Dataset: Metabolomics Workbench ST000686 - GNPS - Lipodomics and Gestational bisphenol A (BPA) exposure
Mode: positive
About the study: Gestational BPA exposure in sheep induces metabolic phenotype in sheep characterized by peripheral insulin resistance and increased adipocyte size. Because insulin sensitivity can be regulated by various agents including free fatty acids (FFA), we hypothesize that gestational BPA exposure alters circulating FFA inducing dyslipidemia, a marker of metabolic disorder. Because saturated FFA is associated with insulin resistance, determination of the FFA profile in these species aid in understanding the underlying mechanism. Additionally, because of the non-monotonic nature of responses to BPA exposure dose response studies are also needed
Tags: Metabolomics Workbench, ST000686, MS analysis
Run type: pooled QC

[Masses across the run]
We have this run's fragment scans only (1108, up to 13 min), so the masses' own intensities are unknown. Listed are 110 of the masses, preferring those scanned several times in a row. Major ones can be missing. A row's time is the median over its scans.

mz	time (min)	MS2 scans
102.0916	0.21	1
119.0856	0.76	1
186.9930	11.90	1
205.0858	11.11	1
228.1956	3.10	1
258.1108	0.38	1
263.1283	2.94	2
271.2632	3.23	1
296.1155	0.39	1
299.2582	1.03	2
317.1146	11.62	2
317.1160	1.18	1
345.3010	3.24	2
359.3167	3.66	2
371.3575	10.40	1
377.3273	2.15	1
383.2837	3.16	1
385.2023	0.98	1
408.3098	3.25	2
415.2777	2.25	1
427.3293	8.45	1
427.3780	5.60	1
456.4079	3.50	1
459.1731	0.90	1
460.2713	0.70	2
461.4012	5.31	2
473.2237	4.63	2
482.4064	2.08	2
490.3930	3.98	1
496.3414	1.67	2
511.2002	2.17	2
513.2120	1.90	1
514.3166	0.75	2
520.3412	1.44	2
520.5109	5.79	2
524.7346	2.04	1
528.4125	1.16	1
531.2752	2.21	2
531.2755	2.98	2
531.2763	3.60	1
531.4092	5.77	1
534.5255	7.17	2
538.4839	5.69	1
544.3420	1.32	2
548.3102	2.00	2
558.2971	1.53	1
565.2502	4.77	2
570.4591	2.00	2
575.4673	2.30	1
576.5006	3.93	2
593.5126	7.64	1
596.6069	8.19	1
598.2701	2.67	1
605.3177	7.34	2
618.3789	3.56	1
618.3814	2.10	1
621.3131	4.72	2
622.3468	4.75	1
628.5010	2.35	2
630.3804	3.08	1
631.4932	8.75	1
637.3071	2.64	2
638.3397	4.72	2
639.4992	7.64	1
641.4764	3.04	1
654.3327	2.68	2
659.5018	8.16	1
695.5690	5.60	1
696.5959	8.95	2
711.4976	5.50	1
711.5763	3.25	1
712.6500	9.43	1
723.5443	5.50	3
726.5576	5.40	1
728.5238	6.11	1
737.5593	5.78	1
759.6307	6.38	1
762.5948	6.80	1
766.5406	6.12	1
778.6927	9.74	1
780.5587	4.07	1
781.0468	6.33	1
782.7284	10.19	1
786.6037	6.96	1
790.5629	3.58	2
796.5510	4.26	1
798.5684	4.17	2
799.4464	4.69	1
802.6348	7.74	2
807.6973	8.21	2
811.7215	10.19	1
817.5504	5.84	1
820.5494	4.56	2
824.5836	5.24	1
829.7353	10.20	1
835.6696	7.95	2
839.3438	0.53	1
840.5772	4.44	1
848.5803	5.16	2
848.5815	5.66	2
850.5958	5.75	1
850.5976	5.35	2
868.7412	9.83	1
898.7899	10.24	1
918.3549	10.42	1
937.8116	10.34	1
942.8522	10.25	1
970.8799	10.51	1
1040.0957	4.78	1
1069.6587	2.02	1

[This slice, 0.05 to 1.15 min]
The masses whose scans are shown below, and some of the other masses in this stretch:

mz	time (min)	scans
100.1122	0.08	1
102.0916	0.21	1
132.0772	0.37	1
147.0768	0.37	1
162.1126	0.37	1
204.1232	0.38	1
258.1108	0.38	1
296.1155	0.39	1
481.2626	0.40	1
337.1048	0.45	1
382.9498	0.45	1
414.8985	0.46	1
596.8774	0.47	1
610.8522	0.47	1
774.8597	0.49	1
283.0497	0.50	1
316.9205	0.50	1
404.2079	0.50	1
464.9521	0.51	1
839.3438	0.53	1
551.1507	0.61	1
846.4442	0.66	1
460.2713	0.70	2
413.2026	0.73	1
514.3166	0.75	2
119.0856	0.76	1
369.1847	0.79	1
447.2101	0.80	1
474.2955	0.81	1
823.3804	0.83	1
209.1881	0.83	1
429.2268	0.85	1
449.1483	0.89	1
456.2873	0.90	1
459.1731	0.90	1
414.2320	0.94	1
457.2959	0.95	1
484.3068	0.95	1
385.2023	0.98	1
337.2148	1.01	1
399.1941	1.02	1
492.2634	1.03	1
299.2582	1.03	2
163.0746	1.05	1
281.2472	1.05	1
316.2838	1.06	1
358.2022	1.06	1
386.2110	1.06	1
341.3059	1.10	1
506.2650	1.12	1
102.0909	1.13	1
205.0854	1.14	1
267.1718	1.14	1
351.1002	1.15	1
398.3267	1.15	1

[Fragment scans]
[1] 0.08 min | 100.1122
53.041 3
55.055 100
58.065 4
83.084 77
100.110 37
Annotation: Ion formula C6H14N+; adduct and structure open. This scan alone may not settle the call.
Fragment ions:
  55.055 = C4H7+ (C2H7N lost)

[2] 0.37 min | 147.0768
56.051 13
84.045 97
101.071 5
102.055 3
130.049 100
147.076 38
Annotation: C5H10N2O3, seen as [M+H]+; assigned to Glutamine, NC(=O)CCC(N)C(=O)O.
Structure candidates for C5H10N2O3 [M+H]+, most likely first:
  Glutamine, NC(=O)CCC(N)C(=O)O: 0.91
  none of these: 0.09
Fragment ions:
  147.076 = precursor
  130.049 = C5H8NO3+ (NH3 lost)
  101.071 = C4H9N2O+ (CH2O2 lost)
  84.045 = C4H6NO+ (CH5NO2 lost)

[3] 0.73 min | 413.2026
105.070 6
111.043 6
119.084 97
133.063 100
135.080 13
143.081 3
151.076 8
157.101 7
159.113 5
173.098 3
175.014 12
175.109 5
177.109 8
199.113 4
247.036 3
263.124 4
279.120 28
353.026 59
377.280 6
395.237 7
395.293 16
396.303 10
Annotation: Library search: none. Formula: undetermined. Small ions: 157.101 C12H13+, 105.070 C8H9+.

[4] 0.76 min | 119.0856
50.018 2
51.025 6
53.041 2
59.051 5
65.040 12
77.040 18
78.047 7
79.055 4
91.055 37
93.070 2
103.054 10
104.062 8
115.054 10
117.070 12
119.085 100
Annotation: Ion formula C9H11+; adduct and structure open. Class: Benzene and substituted derivatives.
Fragment ions:
  119.085 = precursor
  104.062 = C8H8+•
  103.054 = C8H7+ (CH4 lost)
  93.070 = C7H9+ (C2H2 lost)
  91.055 = C7H7+ (C2H4 lost)
  78.047 = C6H6+•
  77.040 = C6H5+ (C3H6 lost)

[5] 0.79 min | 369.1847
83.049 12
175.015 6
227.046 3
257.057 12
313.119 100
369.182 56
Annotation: Tentative composition C21H25N2O4+.
Fragment ions:
  369.182 = precursor
  313.119 = C17H17N2O4+ (C4H8 lost)
  257.057 = C13H9N2O4+
  83.049 = C5H7O+

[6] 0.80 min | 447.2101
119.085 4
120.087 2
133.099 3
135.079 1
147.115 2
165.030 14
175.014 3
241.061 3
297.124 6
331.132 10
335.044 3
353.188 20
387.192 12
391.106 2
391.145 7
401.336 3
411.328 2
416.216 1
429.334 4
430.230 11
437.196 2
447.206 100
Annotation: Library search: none. Formula: undetermined. Neutral losses: C4H8 to 391.145. Small ions: 119.085 C9H11+.

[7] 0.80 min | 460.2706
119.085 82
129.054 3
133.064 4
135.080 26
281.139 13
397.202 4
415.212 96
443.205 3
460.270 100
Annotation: Tentative composition C26H38NO6+.
Fragment ions:
  460.270 = precursor
  415.212 = C24H31O6+ (C2H7N lost)
  397.202 = C24H29O5+
  281.139 = C15H21O5+
  135.080 = C9H11O+
  133.064 = C9H9O+
  119.085 = C9H11+

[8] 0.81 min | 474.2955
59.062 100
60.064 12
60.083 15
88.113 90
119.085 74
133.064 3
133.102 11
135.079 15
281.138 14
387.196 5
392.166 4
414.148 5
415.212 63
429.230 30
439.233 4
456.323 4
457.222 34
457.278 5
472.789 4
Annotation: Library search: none. Formula: undetermined. Small ions: 133.102 C10H13+, 119.085 C9H11+, 88.113 C5H14N+.

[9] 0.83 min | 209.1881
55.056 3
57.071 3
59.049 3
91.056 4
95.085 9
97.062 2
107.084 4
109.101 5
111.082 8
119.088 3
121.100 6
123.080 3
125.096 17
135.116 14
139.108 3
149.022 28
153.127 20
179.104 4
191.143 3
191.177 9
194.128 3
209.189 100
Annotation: Likely formula C14H24O ([M+H]+, ion C14H25O+).
Fragment ions:
  209.189 = precursor
  153.127 = C10H17O+ (C4H8 lost)
  135.116 = C10H15+ (C4H10O lost)
  125.096 = C8H13O+ (C6H12 lost)
  123.080 = C8H11O+ (C6H14 lost)
  121.100 = C9H13+ (C5H12O lost)
  109.101 = C8H13+
  107.084 = C8H11+
  95.085 = C7H11+
  59.049 = C3H7O+

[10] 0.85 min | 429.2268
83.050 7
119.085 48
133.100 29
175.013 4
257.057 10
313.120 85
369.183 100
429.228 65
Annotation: Likely formula C25H32O6 ([M+H]+, ion C25H33O6+).
Structure candidates for C25H32O6 [M+H]+, most likely first:
  Cc1ccc(C2OC3COC(c4ccc(C(C)C)cc4)OC3C(C(O)CO)O2)cc1C: 0.12
  Cc1ccc(C2OCC3OC(c4ccc(C(C)C)cc4)OC(C(O)CO)C3O2)cc1C: 0.06
  none of these: 0.82
Fragment ions:
  429.228 = precursor
  313.120 = C22H17O2+
  133.100 = C10H13+
  119.085 = C9H11+
  83.050 = C5H7O+

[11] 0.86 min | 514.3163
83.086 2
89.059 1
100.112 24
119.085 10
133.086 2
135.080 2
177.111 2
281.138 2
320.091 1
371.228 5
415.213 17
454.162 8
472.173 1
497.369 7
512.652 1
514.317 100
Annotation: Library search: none. Formula candidates: C23H49NO9P+ 0.26; C30H44NO6+ 0.10. Small ions: 119.085 C9H11+, 100.112 C6H14N+, 89.059 C4H9O2+, 83.086 C6H11+.

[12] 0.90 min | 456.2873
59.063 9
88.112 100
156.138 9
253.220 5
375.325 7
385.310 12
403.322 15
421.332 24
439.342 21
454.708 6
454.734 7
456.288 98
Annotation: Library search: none. Formula: undetermined. Small ions: 156.138 C9H18NO+, 88.112 C5H14N+.

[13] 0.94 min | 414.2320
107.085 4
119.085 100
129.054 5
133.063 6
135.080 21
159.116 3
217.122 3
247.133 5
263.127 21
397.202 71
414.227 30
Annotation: Likely formula C24H28O5 ([M+NH4]+, ion C24H32NO5+).
Fragment ions:
  414.227 = precursor
  397.202 = C24H29O5+ (NH3 lost)
  263.127 = C15H19O4+
  247.133 = C15H19O3+
  135.080 = C9H11O+
  133.063 = C9H9O+
  129.054 = C6H9O3+
  119.085 = C9H11+
  107.085 = C8H11+

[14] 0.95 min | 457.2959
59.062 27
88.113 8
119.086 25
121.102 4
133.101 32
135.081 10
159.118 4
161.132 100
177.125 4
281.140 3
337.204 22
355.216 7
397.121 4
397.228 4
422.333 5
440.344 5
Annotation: Tentative composition C28H41O5+.
Fragment ions:
  161.132 = C12H17+
  159.118 = C12H15+
  135.081 = C9H11O+
  133.101 = C10H13+
  119.086 = C9H11+

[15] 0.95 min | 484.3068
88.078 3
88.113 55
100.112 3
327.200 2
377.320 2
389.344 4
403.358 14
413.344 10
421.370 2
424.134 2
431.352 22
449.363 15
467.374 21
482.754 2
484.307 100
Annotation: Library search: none. Formula: undetermined. Small ions: 100.112 C6H14N+, 88.113 C5H14N+.

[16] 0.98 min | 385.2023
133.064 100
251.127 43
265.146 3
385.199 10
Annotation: Likely formula C23H28O5 ([M+H]+, ion C23H29O5+).
Fragment ions:
  385.199 = precursor
  251.127 = C14H19O4+
  133.064 = C9H9O+

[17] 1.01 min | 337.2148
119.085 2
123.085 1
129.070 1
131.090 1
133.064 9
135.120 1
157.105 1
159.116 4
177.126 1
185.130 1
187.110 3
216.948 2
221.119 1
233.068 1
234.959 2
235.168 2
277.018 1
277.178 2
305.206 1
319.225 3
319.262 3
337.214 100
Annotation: Ion formula C18H34KO3+; adduct and structure open. This ion alone may not settle the call.

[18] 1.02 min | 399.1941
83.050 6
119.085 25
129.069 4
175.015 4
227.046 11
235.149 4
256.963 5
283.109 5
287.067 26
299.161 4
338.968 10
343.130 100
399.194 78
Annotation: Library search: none. Formula candidates: C20H32O6P+ 0.29. Neutral losses: C4H8 to 343.130. Small ions: 119.085 C9H11+, 83.050 C5H7O+.

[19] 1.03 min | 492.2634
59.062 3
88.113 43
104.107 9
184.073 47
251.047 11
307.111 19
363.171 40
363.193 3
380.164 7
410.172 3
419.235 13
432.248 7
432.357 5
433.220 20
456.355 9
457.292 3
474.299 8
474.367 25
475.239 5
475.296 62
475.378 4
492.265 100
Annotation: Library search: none. Formula: undetermined. Small ions: 104.107 C5H14NO+, 88.113 C5H14N+.

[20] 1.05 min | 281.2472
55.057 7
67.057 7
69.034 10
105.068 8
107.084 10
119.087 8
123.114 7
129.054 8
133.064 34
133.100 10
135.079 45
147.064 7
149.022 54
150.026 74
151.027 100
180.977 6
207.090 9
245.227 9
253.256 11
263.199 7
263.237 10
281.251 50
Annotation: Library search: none. Formula: undetermined. Small ions: 69.034 C4H5O+.

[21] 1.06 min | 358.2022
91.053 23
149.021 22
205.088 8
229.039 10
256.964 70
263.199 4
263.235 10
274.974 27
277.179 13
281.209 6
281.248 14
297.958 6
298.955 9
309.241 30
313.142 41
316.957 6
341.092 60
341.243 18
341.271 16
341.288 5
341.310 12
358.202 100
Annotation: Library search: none. Formula: undetermined. Neutral losses: C2H7N to 313.142. Small ions: 91.053 C7H7+.

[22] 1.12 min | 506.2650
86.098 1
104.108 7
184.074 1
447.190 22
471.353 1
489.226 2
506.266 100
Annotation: [M+K]+ of LPC 14:0, C22H46NO7P.
Fragment ions:
  506.266 = precursor
  447.190 = C19H37KO7P+ (C3H9N lost)
  104.108 = C5H14NO+

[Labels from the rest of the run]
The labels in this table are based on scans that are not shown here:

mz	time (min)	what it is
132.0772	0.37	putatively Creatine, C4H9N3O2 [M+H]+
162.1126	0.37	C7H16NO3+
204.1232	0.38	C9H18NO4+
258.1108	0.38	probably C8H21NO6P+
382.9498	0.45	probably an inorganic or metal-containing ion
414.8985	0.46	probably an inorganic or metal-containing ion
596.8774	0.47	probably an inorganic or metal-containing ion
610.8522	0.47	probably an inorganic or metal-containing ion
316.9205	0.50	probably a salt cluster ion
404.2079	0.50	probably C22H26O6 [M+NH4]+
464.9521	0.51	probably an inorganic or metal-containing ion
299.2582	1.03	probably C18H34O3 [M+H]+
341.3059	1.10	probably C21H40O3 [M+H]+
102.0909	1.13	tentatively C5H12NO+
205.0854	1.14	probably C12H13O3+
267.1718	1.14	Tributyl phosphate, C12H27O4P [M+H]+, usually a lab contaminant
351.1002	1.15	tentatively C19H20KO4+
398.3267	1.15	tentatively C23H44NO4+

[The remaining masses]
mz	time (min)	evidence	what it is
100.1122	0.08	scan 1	probably C6H14N+
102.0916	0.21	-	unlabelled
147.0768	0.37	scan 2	Glutamine, C5H10N2O3 [M+H]+
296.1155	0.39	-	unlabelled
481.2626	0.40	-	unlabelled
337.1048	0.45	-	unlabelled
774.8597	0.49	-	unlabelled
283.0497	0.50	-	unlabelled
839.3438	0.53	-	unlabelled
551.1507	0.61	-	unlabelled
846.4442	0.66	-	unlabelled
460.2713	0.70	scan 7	tentatively C26H38NO6+
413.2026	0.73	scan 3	unlabelled
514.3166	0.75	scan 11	unlabelled
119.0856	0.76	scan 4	C9H11+
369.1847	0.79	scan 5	tentatively C21H25N2O4+
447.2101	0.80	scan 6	unlabelled
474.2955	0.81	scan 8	unlabelled
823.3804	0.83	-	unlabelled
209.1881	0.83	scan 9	probably C14H24O [M+H]+
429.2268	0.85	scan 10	probably C25H32O6 [M+H]+
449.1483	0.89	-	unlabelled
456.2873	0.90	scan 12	unlabelled
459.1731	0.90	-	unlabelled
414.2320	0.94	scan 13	probably C24H28O5 [M+NH4]+
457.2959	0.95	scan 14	tentatively C28H41O5+
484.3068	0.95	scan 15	unlabelled
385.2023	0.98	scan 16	probably C23H28O5 [M+H]+
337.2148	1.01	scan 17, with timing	probably [M+K]+ of the molecule that gives 299.2582 (C18H34O3)
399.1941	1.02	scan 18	unlabelled
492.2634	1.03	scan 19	unlabelled
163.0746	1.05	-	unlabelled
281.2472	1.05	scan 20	unlabelled
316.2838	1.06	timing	probably [M+NH4]+ of the molecule that gives 299.2582 (C18H34O3)
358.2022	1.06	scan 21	unlabelled
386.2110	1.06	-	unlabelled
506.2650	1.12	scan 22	LPC 14:0, C22H46NO7P [M+K]+

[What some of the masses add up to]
- At 1.03 min, 3 masses probably come from one molecule, C18H34O3: 299.2582 [M+H]+, 316.2838 [M+NH4]+ and 337.2148 [M+K]+.